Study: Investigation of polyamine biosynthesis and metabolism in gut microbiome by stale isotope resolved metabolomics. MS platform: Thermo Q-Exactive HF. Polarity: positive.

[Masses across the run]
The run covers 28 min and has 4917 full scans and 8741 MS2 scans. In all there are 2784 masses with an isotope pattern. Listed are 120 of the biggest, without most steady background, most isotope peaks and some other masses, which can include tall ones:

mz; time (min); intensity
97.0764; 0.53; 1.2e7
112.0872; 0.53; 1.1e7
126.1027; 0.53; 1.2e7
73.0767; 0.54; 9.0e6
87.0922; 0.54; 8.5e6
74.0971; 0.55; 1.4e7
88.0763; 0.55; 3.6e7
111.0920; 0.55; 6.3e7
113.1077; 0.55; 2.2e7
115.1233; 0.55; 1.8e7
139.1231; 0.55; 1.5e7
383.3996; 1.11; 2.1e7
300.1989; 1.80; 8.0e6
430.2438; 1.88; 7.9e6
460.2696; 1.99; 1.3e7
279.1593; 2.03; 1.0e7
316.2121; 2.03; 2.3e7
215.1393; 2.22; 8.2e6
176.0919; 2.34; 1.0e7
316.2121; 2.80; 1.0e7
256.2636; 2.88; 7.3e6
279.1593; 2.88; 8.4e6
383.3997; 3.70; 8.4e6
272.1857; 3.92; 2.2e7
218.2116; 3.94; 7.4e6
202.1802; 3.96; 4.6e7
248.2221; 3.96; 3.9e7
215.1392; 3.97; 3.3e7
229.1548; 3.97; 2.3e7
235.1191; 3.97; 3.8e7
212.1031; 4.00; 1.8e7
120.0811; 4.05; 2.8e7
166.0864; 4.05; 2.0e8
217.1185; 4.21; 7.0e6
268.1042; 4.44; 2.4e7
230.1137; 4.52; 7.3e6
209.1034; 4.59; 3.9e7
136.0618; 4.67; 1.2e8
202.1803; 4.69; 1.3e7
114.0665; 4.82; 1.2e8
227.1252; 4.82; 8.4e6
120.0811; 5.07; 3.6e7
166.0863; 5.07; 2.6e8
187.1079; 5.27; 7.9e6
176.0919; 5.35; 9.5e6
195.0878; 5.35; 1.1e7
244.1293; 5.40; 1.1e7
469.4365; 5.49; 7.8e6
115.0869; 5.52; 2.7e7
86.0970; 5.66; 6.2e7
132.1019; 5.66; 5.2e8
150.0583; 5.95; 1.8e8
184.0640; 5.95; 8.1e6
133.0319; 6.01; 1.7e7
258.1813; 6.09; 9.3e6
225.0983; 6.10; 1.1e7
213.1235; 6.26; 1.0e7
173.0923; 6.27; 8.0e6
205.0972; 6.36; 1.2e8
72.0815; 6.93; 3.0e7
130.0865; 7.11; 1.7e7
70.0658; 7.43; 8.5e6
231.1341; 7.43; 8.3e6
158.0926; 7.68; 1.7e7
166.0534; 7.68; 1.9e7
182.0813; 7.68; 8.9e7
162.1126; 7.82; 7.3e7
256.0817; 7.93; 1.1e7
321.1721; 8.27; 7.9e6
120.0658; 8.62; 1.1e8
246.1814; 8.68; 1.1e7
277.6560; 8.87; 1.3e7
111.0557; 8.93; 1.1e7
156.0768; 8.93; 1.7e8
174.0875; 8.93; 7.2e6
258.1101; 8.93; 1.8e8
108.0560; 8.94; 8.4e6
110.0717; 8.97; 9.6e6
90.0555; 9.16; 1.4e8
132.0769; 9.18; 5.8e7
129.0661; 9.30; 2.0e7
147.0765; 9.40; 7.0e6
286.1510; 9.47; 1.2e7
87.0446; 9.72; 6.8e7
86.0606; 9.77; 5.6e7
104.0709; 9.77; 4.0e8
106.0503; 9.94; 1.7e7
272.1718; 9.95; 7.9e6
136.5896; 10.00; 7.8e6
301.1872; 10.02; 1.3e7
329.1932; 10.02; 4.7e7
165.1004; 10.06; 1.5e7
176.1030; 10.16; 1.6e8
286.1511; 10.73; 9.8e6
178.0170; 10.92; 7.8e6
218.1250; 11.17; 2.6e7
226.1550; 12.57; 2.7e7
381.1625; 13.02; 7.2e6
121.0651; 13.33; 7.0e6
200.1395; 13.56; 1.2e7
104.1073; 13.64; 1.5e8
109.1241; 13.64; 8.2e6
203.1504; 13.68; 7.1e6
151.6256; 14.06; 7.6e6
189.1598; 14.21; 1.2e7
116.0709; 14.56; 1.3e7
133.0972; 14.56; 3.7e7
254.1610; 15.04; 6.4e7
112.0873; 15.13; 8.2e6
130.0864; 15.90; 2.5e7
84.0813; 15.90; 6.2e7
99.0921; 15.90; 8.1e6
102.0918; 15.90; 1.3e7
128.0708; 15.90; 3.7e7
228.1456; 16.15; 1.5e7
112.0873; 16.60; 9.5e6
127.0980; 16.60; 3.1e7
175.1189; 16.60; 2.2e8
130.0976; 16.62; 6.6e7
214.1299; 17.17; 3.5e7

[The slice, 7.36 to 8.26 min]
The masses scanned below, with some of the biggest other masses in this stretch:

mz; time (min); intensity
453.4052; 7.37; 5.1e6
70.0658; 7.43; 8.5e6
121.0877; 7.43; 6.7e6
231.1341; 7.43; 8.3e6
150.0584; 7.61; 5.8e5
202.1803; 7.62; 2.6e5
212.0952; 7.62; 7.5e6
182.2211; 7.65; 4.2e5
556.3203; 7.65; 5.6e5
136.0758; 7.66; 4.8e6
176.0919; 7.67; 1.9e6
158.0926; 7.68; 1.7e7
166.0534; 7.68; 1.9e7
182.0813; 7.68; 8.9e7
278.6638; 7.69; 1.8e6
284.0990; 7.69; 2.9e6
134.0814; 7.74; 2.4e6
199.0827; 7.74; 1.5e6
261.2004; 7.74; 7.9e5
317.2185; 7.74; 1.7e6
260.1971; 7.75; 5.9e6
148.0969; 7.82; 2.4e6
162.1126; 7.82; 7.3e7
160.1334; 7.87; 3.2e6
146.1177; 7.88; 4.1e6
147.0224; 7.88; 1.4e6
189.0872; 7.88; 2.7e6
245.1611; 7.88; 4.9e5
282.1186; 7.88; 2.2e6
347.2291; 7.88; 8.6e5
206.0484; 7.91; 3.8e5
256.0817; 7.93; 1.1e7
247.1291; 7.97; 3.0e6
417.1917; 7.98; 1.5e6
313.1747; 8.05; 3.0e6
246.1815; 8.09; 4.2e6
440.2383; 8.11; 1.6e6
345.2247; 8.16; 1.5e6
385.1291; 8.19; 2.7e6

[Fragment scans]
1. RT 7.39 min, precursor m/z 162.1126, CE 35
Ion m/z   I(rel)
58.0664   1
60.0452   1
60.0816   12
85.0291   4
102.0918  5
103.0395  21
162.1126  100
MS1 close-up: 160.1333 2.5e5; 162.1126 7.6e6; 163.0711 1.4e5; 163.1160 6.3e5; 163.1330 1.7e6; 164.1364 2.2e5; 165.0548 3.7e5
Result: The ion is C7H16NO3+.
Annotated peaks: 60.0816 C3H10N+; 85.0291 C4H5O2+; 102.0918 C5H12NO+ loss of C2H4O2; 103.0395 C4H7O3+ loss of C3H9N; 162.1126 C7H16NO3+ precursor

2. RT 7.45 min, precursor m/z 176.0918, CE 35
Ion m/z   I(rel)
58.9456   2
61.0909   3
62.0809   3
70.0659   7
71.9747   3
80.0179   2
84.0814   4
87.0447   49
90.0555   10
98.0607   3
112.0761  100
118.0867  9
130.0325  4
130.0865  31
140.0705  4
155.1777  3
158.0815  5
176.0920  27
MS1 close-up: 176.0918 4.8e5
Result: C7H13NO4, [M+H]+, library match (level 2). SMILES CC(NCCCC(=O)O)C(=O)O.
Annotated peaks: 84.0814 C5H10N+ loss of C2H4O4; 87.0447 C4H7O2+ from *CCCC(=O)O; 90.0555 C3H8NO2+ loss of C4H6O2; 112.0761 C6H10NO+ loss of CH2O2 + H2O; 130.0865 C6H12NO2+ loss of CH2O2; 140.0705 C7H10NO2+ loss of 2 H2O; 158.0815 C7H12NO3+ loss of H2O; 176.0920 C7H14NO4+ precursor

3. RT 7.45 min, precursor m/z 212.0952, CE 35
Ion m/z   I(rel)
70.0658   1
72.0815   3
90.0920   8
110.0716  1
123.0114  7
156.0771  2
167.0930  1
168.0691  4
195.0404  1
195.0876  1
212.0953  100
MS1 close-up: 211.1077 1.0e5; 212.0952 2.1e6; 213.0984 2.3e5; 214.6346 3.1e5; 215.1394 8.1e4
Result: The ion is C7H18NO4S+.
Annotated peaks: 70.0658 C4H8N+; 72.0815 C4H10N+; 90.0920 C4H12NO+; 123.0114 C3H7O3S+ loss of C4H11NO; 168.0691 C5H14NO3S+ loss of C2H4O; 212.0953 C7H18NO4S+ precursor

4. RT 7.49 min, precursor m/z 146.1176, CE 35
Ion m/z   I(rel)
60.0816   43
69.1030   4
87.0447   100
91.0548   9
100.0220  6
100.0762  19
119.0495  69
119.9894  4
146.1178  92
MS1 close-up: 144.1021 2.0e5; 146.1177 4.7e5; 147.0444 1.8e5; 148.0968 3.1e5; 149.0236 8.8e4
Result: The ion is C7H16NO2+. Possibly formed in the source.
Annotated peaks: 60.0816 C3H10N+ loss of C4H6O2; 87.0447 C4H7O2+ loss of C3H9N; 100.0762 C5H10NO+ loss of C2H6O; 146.1178 C7H16NO2+ precursor

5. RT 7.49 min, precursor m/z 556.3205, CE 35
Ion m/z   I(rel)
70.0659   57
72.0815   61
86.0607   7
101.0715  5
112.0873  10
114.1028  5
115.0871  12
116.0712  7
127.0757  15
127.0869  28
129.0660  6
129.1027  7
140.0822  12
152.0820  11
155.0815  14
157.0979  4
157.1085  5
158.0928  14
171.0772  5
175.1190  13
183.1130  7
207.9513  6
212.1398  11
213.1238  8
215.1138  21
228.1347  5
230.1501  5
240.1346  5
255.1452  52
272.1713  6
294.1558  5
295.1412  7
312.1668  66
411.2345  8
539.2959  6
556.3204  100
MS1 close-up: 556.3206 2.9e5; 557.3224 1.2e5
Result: Likely formula C23H41N9O7 ([M+H]+, ion C23H42N9O7+).
Annotated peaks: 70.0659 C4H8N+; 72.0815 C4H10N+; 86.0607 C4H8NO+; 101.0715 C4H9N2O+; 112.0873 C5H10N3+; 114.1028 C5H12N3+; 115.0871 C5H11N2O+; 116.0712 C5H10NO2+; 127.0757 C7H11O2+; 127.0869 C6H11N2O+; 129.0660 C5H9N2O2+; 129.1027 C6H13N2O+; 140.0822 C6H10N3O+; 152.0820 C7H10N3O+; 155.0815 C7H11N2O2+; 157.0979 C7H13N2O2+; 157.1085 C6H13N4O+; 158.0928 C6H12N3O2+; 171.0772 C7H11N2O3+; 175.1190 C6H15N4O2+; 183.1130 C9H15N2O2+; 212.1398 C10H18N3O2+; 213.1238 C10H17N2O3+; 215.1138 C8H15N4O3+; 228.1347 C10H18N3O3+; 230.1501 C10H20N3O3+; 240.1346 C11H18N3O3+; 294.1558 C12H24NO7+; 295.1412 C13H19N4O4+; 411.2345 C16H29N9O4+•; 539.2959 C23H39N8O7+ loss of NH3; 556.3204 C23H42N9O7+ precursor

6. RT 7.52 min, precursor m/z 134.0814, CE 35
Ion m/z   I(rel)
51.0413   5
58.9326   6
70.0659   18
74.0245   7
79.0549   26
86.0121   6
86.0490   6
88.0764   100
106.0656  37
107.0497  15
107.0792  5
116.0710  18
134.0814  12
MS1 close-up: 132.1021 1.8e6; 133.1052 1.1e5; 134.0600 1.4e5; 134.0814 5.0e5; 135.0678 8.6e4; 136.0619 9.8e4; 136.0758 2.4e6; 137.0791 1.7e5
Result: Likely formula C5H11NO3 ([M+H]+, ion C5H12NO3+).
Annotated peaks: 70.0659 C4H8N+ loss of CH2O2 + H2O; 74.0245 C2H4NO2+ loss of C3H8O; 88.0764 C4H10NO+ loss of CH2O2; 116.0710 C5H10NO2+ loss of H2O; 134.0814 C5H12NO3+ precursor
Ranked candidates for C5H11NO3 [M+H]+: CCC(O)C(N)C(=O)O (0.13); 2-Amino-4-hydroxy-3-methylbutanoic acid, CC(CO)C(N)C(=O)O (0.05); 2-amino-4-hydroxypentanoic acid, CC(O)CC(N)C(=O)O (0.05); something else (0.77)

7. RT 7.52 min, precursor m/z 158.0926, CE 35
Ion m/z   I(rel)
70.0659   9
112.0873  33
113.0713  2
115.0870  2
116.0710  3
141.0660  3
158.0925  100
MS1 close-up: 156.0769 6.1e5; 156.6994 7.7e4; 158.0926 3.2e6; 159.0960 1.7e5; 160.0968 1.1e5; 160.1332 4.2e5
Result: The ion is C6H12N3O2+. Possibly formed in the source.
Annotated peaks: 70.0659 C4H8N+ loss of C2H4N2O2; 112.0873 C5H10N3+ loss of CH2O2; 113.0713 C5H9N2O+ loss of CH3NO; 115.0870 C5H11N2O+ loss of HNCO; 116.0710 C5H10NO2+ loss of CH2N2; 141.0660 C6H9N2O2+ loss of NH3; 158.0925 C6H12N3O2+ precursor

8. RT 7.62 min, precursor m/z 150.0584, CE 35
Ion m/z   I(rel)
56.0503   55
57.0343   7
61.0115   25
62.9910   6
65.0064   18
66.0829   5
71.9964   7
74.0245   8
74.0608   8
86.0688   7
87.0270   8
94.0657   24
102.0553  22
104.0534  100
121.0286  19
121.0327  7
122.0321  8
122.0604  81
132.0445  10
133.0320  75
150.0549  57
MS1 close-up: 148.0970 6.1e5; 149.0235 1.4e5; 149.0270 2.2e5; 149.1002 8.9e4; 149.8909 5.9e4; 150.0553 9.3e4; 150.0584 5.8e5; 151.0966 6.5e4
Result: Losses from the precursor: NH3 to 133.0320, CH2O2 to 104.0534, CH4S to 102.0553. Small ions: 102.0553 C4H8NO2+, 74.0608 C3H8NO+, 74.0245 C2H4NO2+.

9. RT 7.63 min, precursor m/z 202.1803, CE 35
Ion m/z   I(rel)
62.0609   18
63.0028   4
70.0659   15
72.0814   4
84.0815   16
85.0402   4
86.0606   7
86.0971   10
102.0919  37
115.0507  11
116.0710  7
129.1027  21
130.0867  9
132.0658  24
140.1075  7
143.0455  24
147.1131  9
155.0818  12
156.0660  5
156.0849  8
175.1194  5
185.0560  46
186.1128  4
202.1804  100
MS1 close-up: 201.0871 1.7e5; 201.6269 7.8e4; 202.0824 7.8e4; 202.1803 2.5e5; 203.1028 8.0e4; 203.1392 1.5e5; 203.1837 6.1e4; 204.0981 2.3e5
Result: Tentative composition C11H24NO2+.

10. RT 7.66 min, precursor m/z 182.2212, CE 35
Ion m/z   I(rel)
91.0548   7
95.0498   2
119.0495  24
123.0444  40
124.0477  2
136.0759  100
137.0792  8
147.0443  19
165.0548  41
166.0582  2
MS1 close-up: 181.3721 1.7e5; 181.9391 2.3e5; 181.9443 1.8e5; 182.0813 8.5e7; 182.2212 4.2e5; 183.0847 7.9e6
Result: No annotation. The spectrum may be mixed.

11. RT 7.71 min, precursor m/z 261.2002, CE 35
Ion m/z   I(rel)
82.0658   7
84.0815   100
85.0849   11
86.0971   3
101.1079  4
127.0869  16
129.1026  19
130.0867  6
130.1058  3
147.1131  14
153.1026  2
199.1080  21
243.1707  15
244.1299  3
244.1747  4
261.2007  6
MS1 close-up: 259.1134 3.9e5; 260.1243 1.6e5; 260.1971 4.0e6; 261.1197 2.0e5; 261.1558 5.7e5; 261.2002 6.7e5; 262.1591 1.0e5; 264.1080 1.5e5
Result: [M+H]+ of C12H25N3O3; a weak lead is H-Lys-Leu-OH, CC(C)CC(NC(=O)C(N)CCCCN)C(=O)O or something close to it. The selected precursor is its M+1 isotope peak. The spectrum may be mixed.

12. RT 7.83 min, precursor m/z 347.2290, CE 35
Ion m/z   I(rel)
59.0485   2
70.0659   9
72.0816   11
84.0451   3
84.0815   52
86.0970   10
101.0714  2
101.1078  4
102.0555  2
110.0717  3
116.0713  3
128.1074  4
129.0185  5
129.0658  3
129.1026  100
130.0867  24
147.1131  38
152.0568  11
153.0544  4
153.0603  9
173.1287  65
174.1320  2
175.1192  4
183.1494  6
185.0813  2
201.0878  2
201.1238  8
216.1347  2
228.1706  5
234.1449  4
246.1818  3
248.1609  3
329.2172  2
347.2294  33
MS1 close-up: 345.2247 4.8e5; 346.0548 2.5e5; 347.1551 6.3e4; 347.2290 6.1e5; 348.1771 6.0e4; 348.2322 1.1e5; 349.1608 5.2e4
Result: Likely formula C15H30N4O5 ([M+H]+, ion C15H31N4O5+).
Annotated peaks: 70.0659 C4H8N+; 72.0816 C4H10N+; 84.0815 C5H10N+; 86.0970 C5H12N+; 128.1074 C7H14NO+; 129.0185 C5H5O4+; 129.1026 C6H13N2O+; 130.0867 C6H12NO2+; 147.1131 C6H15N2O2+; 152.0568 C4H10NO5+; 173.1287 C8H17N2O2+; 175.1192 C6H15N4O2+; 183.1494 C10H19N2O+; 201.1238 C9H17N2O3+; 228.1706 C11H22N3O2+; 347.2294 C15H31N4O5+ precursor
Ranked candidates for C15H30N4O5 [M+H]+: isoleucylseryllysine, CCC(C)C(N)C(=O)NC(CO)C(=O)NC(CCCCN)C(=O)O (0.13); Leu-Ser-Lys, CC(C)CC(N)C(=O)NC(CO)C(=O)NC(CCCCN)C(=O)O (0.09); serylisoleucyllysine, CCC(C)C(NC(=O)C(N)CO)C(=O)NC(CCCCN)C(=O)O (0.06); serylleucyllysine, CC(C)CC(NC(=O)C(N)CO)C(=O)NC(CCCCN)C(=O)O (0.05); something else (0.67)

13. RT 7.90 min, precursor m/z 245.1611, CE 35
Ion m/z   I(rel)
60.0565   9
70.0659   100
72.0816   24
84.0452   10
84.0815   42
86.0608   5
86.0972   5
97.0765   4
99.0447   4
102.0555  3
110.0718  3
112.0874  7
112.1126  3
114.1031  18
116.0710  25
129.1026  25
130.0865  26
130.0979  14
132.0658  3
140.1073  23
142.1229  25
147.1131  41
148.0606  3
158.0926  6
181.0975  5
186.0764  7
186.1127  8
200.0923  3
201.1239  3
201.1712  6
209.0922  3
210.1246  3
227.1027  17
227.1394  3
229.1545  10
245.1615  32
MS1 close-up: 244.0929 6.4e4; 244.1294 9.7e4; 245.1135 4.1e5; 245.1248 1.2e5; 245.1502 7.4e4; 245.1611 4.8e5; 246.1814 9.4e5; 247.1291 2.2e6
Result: Likely formula C10H20N4O3 ([M+H]+, ion C10H21N4O3+). The spectrum may be mixed.
Annotated peaks: 70.0659 C4H8N+; 72.0816 C4H10N+; 84.0452 C4H6NO+; 84.0815 C5H10N+; 86.0608 C4H8NO+; 86.0972 C5H12N+; 99.0447 C5H7O2+; 112.0874 C5H10N3+; 114.1031 C5H12N3+; 116.0710 C5H10NO2+; 129.1026 C6H13N2O+; 130.0865 C6H12NO2+; 130.0979 C5H12N3O+; 140.1073 C8H14NO+; 142.1229 C8H16NO+; 147.1131 C6H15N2O2+ loss of C4H6N2O; 158.0926 C6H12N3O2+ loss of C4H9NO; 181.0975 C9H13N2O2+; 186.1127 C9H16NO3+ loss of CH5N3; 201.1712 C9H21N4O+ loss of CO2; 245.1615 C10H21N4O3+ precursor

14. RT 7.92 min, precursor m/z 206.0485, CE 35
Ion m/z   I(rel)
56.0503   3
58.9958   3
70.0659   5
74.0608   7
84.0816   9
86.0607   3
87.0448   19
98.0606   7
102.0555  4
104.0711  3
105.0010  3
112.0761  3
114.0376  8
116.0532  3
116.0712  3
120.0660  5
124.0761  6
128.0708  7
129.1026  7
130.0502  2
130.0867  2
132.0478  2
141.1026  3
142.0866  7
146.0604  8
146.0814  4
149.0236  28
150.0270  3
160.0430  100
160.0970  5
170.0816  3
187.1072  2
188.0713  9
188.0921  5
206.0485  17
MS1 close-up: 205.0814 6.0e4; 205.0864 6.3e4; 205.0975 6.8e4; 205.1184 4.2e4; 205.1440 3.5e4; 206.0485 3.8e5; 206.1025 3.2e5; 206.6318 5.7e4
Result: Likely formula C7H11NO4S ([M+H]+, ion C7H12NO4S+). The spectrum may be mixed.
Annotated peaks: 70.0659 C4H8N+; 74.0608 C3H8NO+; 84.0816 C5H10N+; 87.0448 C4H7O2+; 98.0606 C5H8NO+; 102.0555 C4H8NO2+; 114.0376 C5H8NS+ loss of C2H4O4; 120.0660 C4H10NO3+ loss of C3H2OS; 124.0761 C7H10NO+ loss of H2O3S; 128.0708 C6H10NO2+ loss of CH2O2S; 142.0866 C7H12NO2+ loss of O2S; 146.0814 C6H12NO3+ loss of COS; 160.0430 C6H10NO2S+ loss of CH2O2; 206.0485 C7H12NO4S+ precursor
Ranked candidates for C7H11NO4S [M+H]+: Telmesteine, CCOC(=O)N1CSCC1C(=O)O (0.19); 1,4-thiazepane-3,5-dicarboxylic acid, O=C(O)C1CCSCC(C(=O)O)N1 (0.07); something else (0.74)

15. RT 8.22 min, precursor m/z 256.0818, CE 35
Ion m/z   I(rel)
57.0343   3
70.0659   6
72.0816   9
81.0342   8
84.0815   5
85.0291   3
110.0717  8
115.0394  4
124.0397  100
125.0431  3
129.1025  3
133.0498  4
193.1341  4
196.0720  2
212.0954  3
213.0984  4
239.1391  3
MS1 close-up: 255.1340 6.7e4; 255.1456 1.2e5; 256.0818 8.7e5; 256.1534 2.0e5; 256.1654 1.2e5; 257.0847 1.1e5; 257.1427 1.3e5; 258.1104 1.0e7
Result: The ion is C11H14NO6+.
Annotated peaks: 70.0659 C4H8N+; 72.0816 C4H10N+; 81.0342 C5H5O+; 84.0815 C5H10N+; 124.0397 C6H6NO2+

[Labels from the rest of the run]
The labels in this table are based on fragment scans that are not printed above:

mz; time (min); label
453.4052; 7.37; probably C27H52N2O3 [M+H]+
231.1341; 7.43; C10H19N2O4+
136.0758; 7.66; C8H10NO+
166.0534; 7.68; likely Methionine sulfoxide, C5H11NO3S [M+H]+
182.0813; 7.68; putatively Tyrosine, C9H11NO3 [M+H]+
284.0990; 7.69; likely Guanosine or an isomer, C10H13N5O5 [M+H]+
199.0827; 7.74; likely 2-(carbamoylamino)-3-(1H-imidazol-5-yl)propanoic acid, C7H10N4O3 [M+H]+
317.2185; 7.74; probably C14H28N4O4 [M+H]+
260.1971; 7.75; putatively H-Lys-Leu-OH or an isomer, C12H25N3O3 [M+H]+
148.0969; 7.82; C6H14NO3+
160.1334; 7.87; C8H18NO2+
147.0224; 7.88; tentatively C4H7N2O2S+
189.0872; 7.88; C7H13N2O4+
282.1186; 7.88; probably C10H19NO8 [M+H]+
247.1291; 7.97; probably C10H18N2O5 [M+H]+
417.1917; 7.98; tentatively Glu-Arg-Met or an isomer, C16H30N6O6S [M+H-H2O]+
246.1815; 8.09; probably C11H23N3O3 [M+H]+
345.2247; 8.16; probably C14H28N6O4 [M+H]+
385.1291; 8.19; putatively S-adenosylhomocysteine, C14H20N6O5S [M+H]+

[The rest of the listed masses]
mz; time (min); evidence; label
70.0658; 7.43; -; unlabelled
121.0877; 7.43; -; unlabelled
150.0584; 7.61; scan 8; unlabelled
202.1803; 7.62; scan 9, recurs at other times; tentatively C11H24NO2+ (perhaps background, or a peak's tail)
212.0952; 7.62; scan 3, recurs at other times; C7H18NO4S+ (perhaps background, or a peak's tail)
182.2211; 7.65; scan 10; unlabelled
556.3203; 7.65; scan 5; probably C23H41N9O7 [M+H]+
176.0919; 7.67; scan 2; putatively CC(NCCCC(=O)O)C(=O)O, C7H13NO4 [M+H]+
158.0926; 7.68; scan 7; C6H12N3O2+
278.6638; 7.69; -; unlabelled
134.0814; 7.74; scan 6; probably C5H11NO3 [M+H]+
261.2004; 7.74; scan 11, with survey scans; probably an isotope peak of 260.1971
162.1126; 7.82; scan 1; C7H16NO3+
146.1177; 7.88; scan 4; C7H16NO2+
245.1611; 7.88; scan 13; probably C10H20N4O3 [M+H]+ (the spectrum may be mixed)
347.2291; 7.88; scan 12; probably C15H30N4O5 [M+H]+
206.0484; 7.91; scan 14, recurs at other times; probably C7H11NO4S [M+H]+ (the spectrum may be mixed) (perhaps background, or a peak's tail)
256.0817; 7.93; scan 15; C11H14NO6+
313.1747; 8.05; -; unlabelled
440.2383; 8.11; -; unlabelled